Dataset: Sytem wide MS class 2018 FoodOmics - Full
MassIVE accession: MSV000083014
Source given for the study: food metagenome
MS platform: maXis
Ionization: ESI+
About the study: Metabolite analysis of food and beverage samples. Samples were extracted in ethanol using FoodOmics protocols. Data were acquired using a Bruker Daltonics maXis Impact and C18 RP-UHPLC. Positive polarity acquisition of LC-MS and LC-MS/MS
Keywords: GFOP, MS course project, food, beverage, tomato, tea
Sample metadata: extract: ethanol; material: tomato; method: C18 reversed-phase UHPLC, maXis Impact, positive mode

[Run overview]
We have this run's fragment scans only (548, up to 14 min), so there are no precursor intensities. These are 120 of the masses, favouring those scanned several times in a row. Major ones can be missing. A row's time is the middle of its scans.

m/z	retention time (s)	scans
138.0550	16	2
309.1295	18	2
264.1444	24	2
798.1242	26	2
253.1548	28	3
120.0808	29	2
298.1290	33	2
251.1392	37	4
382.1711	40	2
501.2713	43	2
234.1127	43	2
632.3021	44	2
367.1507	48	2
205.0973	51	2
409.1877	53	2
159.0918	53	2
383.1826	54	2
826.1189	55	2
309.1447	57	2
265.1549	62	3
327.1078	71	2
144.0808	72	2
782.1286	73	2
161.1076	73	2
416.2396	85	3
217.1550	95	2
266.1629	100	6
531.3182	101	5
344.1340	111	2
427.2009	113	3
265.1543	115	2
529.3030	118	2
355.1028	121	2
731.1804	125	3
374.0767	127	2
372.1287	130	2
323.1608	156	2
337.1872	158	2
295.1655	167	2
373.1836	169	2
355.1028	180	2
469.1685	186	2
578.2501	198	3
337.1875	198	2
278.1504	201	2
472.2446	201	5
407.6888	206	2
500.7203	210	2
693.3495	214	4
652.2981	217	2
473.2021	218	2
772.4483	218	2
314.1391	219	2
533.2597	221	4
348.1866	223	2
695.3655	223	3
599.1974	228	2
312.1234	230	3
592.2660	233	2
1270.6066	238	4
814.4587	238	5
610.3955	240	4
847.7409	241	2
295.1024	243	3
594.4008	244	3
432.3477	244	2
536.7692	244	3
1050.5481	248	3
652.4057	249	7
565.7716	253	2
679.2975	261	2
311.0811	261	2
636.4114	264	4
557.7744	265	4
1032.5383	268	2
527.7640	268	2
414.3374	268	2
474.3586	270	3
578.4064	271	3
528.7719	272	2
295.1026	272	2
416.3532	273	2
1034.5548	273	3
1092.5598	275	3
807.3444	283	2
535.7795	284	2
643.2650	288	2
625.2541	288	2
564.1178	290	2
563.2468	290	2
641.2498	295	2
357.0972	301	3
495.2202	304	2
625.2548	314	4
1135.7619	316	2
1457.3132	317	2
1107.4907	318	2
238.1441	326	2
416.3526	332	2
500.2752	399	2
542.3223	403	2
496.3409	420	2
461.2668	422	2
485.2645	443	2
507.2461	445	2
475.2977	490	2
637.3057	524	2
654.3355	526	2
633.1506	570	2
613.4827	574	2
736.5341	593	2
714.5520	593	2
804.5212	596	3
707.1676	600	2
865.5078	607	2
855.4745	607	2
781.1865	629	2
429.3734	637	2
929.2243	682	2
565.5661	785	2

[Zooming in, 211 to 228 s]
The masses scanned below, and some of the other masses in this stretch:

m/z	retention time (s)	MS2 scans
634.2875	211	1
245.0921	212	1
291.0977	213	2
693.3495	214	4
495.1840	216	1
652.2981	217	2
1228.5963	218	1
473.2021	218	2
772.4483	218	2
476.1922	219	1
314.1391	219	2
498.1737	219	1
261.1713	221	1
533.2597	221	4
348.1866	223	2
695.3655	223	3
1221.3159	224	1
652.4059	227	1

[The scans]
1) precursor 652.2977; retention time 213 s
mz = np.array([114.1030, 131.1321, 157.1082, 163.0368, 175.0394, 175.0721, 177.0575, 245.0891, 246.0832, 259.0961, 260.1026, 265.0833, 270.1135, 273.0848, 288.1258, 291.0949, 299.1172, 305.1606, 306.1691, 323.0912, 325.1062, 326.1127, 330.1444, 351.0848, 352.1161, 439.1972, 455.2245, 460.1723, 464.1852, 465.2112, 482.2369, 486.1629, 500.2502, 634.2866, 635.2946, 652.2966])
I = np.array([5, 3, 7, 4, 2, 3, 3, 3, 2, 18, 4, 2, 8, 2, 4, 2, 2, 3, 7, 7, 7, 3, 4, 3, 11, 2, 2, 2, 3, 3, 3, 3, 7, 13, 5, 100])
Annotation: Precursor loses H2O to 634.2866. Small ions: 157.1082 C6H13N4O+, 114.1030 C5H12N3+. No formula scored well. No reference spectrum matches.

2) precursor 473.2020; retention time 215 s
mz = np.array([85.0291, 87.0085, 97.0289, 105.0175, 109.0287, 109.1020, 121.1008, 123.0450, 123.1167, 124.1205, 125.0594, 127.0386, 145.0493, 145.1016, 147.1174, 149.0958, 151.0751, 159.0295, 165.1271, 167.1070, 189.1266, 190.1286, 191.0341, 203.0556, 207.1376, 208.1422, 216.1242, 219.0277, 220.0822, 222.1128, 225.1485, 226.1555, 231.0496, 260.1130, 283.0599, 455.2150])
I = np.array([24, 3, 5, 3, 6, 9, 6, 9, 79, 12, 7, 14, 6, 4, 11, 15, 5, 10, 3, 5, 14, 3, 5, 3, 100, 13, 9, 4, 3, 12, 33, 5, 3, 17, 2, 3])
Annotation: Likely formula C22H32O11 ([M+H]+, ion C22H33O11+). Confidence 0.93.
Fragment ions:
- 85.0291 C4H5O2+
- 97.0289 C5H5O2+
- 109.0287 C6H5O2+
- 109.1020 C8H13+
- 121.1008 C9H13+
- 123.0450 C7H7O2+
- 123.1167 C9H15+
- 125.0594 C7H9O2+
- 127.0386 C6H7O3+
- 145.0493 C6H9O4+
- 147.1174 C11H15+
- 149.0958 C10H13O+
- 151.0751 C9H11O2+
- 159.0295 C6H7O5+
- 167.1070 C10H15O2+
- 189.1266 C13H17O+
- 191.0341 C10H7O4+
- 207.1376 C13H19O2+
- 225.1485 C13H21O3+

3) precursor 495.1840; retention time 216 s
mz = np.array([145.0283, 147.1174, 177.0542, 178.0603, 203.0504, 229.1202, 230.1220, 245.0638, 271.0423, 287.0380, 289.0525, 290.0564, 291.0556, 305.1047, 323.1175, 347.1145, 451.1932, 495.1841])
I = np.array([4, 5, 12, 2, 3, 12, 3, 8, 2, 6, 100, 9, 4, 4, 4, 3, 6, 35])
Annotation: Appears at about the same time as scan 2, and together they fit one molecule, C22H32O11, as [M+H]+ there and [M+Na]+ here. So this ion is probably C22H32NaO11+.
Fragment ions:
- 147.1174 C11H15+
- 177.0542 C10H9O3+
- 229.1202 C13H18NaO2+
- 245.0638 C8H14NaO7+
- 287.0380 C9H12NaO9+
- 289.0525 C9H14NaO9+
- 451.1932 C21H32NaO9+ (loss of CO2)
- 495.1841 C22H32NaO11+ precursor

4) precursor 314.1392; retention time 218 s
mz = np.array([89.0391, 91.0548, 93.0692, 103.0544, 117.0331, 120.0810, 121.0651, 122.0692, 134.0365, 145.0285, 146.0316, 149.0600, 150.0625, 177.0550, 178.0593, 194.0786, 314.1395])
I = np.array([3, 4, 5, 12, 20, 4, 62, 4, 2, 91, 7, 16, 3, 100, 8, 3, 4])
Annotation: Neutral formula C18H19NO4 ([M+H]+); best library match feruloyltyramine, SMILES O=C(C=Cc1ccc(O)c(OC)c1)NCCc1ccc(O)cc1.
Fragment ions:
- 89.0391 C7H5+
- 91.0548 C7H7+ benzyl/tropylium
- 93.0692 C7H9+
- 103.0544 C8H7+
- 117.0331 C8H5O+
- 121.0651 C8H9O+ from *CCc1ccc(O)cc1
- 145.0285 C9H5O2+
- 149.0600 C9H9O2+ from *C=Cc1ccc(O)c(OC)c1
- 177.0550 C10H9O3+ feruloyl acylium
- 314.1395 C18H20NO4+ precursor

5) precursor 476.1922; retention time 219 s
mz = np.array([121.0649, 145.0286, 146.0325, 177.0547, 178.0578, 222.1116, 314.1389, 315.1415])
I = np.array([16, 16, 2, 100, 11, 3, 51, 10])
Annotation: Likely formula C24H29NO9 ([M+H]+, ion C24H30NO9+). Confidence 0.99. Likely class: Organooxygen compounds.
Fragment ions:
- 121.0649 C8H9O+
- 145.0286 C9H5O2+
- 177.0547 C10H9O3+
- 314.1389 C18H20NO4+
Possible structures for C24H29NO9 [M+H]+ (probability):
- COc1cc(C=CC(=O)NCCc2ccc(O)cc2)ccc1OC1OC(CO)C(O)C(O)C1O (47%)
- N-feruloyl tyramine-4-O-glucoside, COc1cc(C=CC(=O)NCCc2ccc(OC3OC(CO)C(O)C(O)C3O)cc2)ccc1O (30%)
- none of these (23%)

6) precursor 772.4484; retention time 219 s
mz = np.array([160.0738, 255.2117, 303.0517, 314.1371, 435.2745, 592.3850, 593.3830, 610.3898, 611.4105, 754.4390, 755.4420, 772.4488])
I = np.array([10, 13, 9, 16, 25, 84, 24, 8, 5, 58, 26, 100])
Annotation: Likely formula C39H65NO14 ([M+H]+, ion C39H66NO14+). Confidence 0.82. Likely class: Steroids and steroid derivatives.
Fragment ions:
- 255.2117 C19H27+
- 314.1371 C15H22O7+•
- 435.2745 C25H39O6+
- 592.3850 C33H54NO8+
- 593.3830 C37H53O6+
- 754.4390 C39H64NO13+ (loss of H2O)
- 772.4488 C39H66NO14+ precursor

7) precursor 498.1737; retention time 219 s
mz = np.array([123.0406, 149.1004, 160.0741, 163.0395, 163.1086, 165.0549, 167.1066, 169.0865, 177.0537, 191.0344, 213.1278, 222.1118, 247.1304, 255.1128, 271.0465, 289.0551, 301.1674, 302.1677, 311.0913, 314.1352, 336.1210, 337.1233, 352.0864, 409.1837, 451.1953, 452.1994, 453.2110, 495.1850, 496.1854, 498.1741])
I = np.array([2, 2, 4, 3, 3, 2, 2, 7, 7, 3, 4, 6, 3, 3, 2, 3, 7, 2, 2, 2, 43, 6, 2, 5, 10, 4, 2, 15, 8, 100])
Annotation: Appears at about the same time as scan 5, and the two masses fit one molecule, C24H29NO9, as [M+H]+ there and [M+Na]+ here. [M+Na]+ of C24H29NO9; a weak lead is N-feruloyl tyramine-4-O-glucoside, COc1cc(C=CC(=O)NCCc2ccc(OC3OC(CO)C(O)C(O)C3O)cc2)ccc1O or something close to it. Confidence 0.52.
Fragment ions:
- 160.0741 C8H11NNaO+
- 163.0395 C9H7O3+
- 163.1086 C9H16NaO+
- 165.0549 C9H9O3+
- 169.0865 C9H13O3+
- 191.0344 C10H7O4+
- 213.1278 C15H17O+
- 222.1118 C12H16NO3+
- 247.1304 C13H20NaO3+
- 289.0551 C11H13O9+
- 301.1674 C18H23NO3+•
- 311.0913 C18H15O5+
- 336.1210 C18H19NNaO4+
- 498.1741 C24H29NNaO9+ precursor
Possible structures for C24H29NO9 [M+Na]+ (probability):
- N-feruloyl tyramine-4-O-glucoside, COc1cc(C=CC(=O)NCCc2ccc(OC3OC(CO)C(O)C(O)C3O)cc2)ccc1O (27%)
- COc1cc(C=CC(=O)NCCc2ccc(O)cc2)ccc1OC1OC(CO)C(O)C(O)C1O (5%)
- COc1cc(CCNC(=O)C=Cc2ccc(OC3OC(CO)C(O)C(O)C3O)cc2)ccc1O (4%)
- none of these (64%)

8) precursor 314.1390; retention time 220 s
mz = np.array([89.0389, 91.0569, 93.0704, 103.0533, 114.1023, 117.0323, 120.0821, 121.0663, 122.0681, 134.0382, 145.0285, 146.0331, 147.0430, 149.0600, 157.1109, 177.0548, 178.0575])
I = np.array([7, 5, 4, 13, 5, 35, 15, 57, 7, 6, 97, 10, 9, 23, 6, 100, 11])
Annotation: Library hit: feruloyltyramine; C18H19NO4; [M+H]+; COc1cc(C=CC(=O)NCCc2ccc(O)cc2)ccc1O.
Fragment ions:
- 89.0389 C7H5+
- 93.0704 C7H9+
- 103.0533 C8H7+
- 145.0285 C9H5O2+
- 149.0600 C9H9O2+ from *C=Cc1ccc(O)c(OC)c1
- 177.0548 C10H9O3+ feruloyl acylium

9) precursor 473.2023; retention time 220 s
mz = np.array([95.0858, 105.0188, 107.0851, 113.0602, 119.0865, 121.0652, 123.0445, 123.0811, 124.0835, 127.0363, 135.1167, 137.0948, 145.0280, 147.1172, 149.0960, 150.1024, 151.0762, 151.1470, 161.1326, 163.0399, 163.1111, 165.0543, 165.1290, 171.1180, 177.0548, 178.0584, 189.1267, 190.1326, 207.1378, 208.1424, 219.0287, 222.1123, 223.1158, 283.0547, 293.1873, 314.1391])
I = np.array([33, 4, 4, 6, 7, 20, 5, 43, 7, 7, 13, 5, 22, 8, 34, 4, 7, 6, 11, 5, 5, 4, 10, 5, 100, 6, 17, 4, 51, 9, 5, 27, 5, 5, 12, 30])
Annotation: Tentative composition C22H33O11+. Confidence 0.54.
Fragment ions:
- 95.0858 C7H11+
- 105.0188 C3H5O4+
- 107.0851 C8H11+
- 113.0602 C6H9O2+
- 119.0865 C9H11+
- 121.0652 C8H9O+
- 123.0445 C7H7O2+
- 123.0811 C8H11O+
- 135.1167 C10H15+
- 145.0280 C9H5O2+
- 147.1172 C11H15+
- 149.0960 C10H13O+
- 151.0762 C9H11O2+
- 161.1326 C12H17+
- 163.0399 C9H7O3+
- 163.1111 C11H15O+
- 165.0543 C9H9O3+
- 177.0548 C10H9O3+
- 189.1267 C13H17O+
- 207.1378 C13H19O2+
- 219.0287 C11H7O5+

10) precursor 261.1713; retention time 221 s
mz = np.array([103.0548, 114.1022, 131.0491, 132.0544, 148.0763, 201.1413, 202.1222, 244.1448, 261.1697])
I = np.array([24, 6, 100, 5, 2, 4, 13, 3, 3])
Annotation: Likely formula C14H20N4O ([M+H]+, ion C14H21N4O+). Confidence 0.99. Likely class: Cinnamic acids and derivatives.
Fragment ions:
- 103.0548 C8H7+
- 114.1022 C5H12N3+
- 131.0491 C9H7O+
- 202.1222 C13H16NO+ (loss of CH5N3)
- 261.1697 C14H21N4O+ precursor
Possible structures for C14H20N4O [M+H]+ (probability):
- N-[4-(diaminomethylideneamino)butyl]-3-phenylprop-2-enamide, N=C(N)NCCCCNC(=O)C=Cc1ccccc1 (in silico) (23%)
- none of these (77%)

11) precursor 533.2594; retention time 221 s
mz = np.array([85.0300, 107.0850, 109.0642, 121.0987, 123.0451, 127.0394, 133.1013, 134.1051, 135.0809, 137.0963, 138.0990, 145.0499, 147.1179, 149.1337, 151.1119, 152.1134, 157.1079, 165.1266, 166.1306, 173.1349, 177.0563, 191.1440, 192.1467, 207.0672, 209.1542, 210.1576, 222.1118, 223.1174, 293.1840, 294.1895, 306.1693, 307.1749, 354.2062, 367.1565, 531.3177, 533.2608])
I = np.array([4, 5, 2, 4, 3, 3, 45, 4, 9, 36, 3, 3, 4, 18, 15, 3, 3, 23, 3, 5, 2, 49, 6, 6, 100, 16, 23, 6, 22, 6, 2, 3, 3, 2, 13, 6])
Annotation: Likely formula C25H40O12 ([M+H]+, ion C25H41O12+). Confidence 0.97. Likely class: Fatty Acyls.
Fragment ions:
- 107.0850 C8H11+
- 133.1013 C10H13+
- 135.0809 C9H11O+
- 137.0963 C9H13O+
- 151.1119 C10H15O+
- 165.1266 C11H17O+
- 191.1440 C13H19O+
- 209.1542 C13H21O2+
- 533.2608 C25H41O12+ precursor

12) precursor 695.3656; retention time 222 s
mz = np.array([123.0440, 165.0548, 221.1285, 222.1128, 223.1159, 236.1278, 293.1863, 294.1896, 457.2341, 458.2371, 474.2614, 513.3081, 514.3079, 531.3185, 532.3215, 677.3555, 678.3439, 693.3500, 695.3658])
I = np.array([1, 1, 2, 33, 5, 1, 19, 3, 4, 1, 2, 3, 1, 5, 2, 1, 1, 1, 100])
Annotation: Likely formula C37H50N4O9 ([M+H]+, ion C37H51N4O9+). Confidence 0.99.
Fragment ions:
- 221.1285 C12H17N2O2+
- 222.1128 C12H16NO3+
- 293.1863 C16H25N2O3+
- 457.2341 C25H33N2O6+
- 513.3081 C28H41N4O5+
- 531.3185 C28H43N4O6+
- 695.3658 C37H51N4O9+ precursor
Possible structures for C37H50N4O9 [M+H]+ (probability):
- NCCCN(CCCCN(CCCNC(=O)CCc1ccc(O)c(O)c1)C(=O)CCc1ccc(O)c(O)c1)C(=O)CCc1ccc(O)c(O)c1 (19%)
- O=C(CCc1ccc(O)c(O)c1)NCCCNCCCCN(CCCNC(=O)CCc1ccc(O)c(O)c1)C(=O)CCc1ccc(O)c(O)c1 (in silico) (19%)
- none of these (62%)

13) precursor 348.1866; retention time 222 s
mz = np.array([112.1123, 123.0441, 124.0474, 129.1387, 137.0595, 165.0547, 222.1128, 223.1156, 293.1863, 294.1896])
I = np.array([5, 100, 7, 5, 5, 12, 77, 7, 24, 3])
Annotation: Small ions: 123.0441 C7H7O2+, 112.1123 C7H14N+. No formula scored well. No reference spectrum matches.

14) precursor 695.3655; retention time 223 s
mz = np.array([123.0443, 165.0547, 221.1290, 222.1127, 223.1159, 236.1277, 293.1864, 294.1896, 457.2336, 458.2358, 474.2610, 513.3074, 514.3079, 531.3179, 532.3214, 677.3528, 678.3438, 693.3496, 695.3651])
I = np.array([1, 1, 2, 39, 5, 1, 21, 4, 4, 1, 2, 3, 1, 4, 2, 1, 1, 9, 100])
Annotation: Likely formula C37H50N4O9 ([M+H]+, ion C37H51N4O9+). Confidence 0.99. Likely class: Phenols.
Fragment ions:
- 221.1290 C12H17N2O2+
- 222.1127 C12H16NO3+
- 293.1864 C16H25N2O3+
- 457.2336 C25H33N2O6+
- 474.2610 C25H36N3O6+
- 531.3179 C28H43N4O6+
- 695.3651 C37H51N4O9+ precursor
Possible structures for C37H50N4O9 [M+H]+ (probability):
- NCCCN(CCCCN(CCCNC(=O)CCc1ccc(O)c(O)c1)C(=O)CCc1ccc(O)c(O)c1)C(=O)CCc1ccc(O)c(O)c1 (19%)
- O=C(CCc1ccc(O)c(O)c1)NCCCNCCCCN(CCCNC(=O)CCc1ccc(O)c(O)c1)C(=O)CCc1ccc(O)c(O)c1 (in silico) (19%)
- none of these (62%)

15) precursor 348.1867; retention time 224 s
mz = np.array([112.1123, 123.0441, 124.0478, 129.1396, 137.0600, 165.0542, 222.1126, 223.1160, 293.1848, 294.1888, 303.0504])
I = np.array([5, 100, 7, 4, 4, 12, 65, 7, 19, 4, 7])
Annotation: Small ions: 123.0441 C7H7O2+, 112.1123 C7H14N+. No formula scored well. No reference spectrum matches.

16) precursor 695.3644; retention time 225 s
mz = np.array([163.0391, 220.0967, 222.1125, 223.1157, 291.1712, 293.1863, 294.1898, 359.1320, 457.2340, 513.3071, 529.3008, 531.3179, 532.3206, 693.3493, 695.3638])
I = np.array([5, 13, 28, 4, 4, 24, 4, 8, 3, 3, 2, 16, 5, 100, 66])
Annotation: Likely formula C37H50N4O9 ([M+H]+, ion C37H51N4O9+).

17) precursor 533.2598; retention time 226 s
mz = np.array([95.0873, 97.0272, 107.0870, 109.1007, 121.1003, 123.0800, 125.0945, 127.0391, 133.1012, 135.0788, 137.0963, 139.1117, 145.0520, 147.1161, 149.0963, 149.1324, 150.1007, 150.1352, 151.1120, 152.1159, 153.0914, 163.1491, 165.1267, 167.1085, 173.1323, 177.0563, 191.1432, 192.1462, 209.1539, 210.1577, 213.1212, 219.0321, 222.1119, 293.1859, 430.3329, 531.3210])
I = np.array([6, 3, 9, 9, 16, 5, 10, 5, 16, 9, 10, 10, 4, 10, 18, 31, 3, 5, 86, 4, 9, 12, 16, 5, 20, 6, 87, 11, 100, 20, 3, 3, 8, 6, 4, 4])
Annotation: Likely formula C25H40O12 ([M+H]+, ion C25H41O12+). Confidence 0.84.
Fragment ions:
- 109.1007 C8H13+
- 121.1003 C9H13+
- 123.0800 C8H11O+
- 127.0391 C6H7O3+
- 133.1012 C10H13+
- 137.0963 C9H13O+
- 139.1117 C9H15O+
- 147.1161 C11H15+
- 149.0963 C10H13O+
- 149.1324 C11H17+
- 151.1120 C10H15O+
- 153.0914 C9H13O2+
- 163.1491 C12H19+
- 165.1267 C11H17O+
- 173.1323 C13H17+
- 191.1432 C13H19O+
- 209.1539 C13H21O2+

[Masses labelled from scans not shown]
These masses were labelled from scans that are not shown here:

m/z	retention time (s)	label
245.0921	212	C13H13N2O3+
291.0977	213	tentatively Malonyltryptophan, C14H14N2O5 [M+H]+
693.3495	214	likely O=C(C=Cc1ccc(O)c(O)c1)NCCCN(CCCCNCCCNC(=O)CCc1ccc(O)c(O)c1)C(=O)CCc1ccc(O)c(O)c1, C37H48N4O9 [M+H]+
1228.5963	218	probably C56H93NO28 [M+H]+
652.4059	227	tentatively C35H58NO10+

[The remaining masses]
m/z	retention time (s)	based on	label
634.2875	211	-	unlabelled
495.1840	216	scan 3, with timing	probably [M+Na]+ of the molecule that gives 473.2021 (C22H32O11)
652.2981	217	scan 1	unlabelled
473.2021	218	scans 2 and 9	probably C22H32O11 [M+H]+
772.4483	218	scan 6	probably C39H65NO14 [M+H]+
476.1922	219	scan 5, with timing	probably [M+H]+ of the molecule that gives 498.1737 (tentatively N-feruloyl tyramine-4-O-glucoside or an isomer)
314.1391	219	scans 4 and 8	putatively feruloyltyramine, C18H19NO4 [M+H]+
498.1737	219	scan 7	tentatively N-feruloyl tyramine-4-O-glucoside or an isomer, C24H29NO9 [M+Na]+
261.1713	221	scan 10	probably C14H20N4O [M+H]+
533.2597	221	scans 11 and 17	probably C25H40O12 [M+H]+
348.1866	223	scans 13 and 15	unlabelled
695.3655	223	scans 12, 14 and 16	probably C37H50N4O9 [M+H]+
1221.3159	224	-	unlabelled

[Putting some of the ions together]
- At 218 s, 2 masses probably come from one molecule, C22H32O11: 473.2021 [M+H]+ and 495.1840 [M+Na]+.
- At 219 s, 2 masses probably come from one molecule, tentatively N-feruloyl tyramine-4-O-glucoside or an isomer (C24H29NO9): 498.1737 [M+Na]+ and 476.1922 [M+H]+.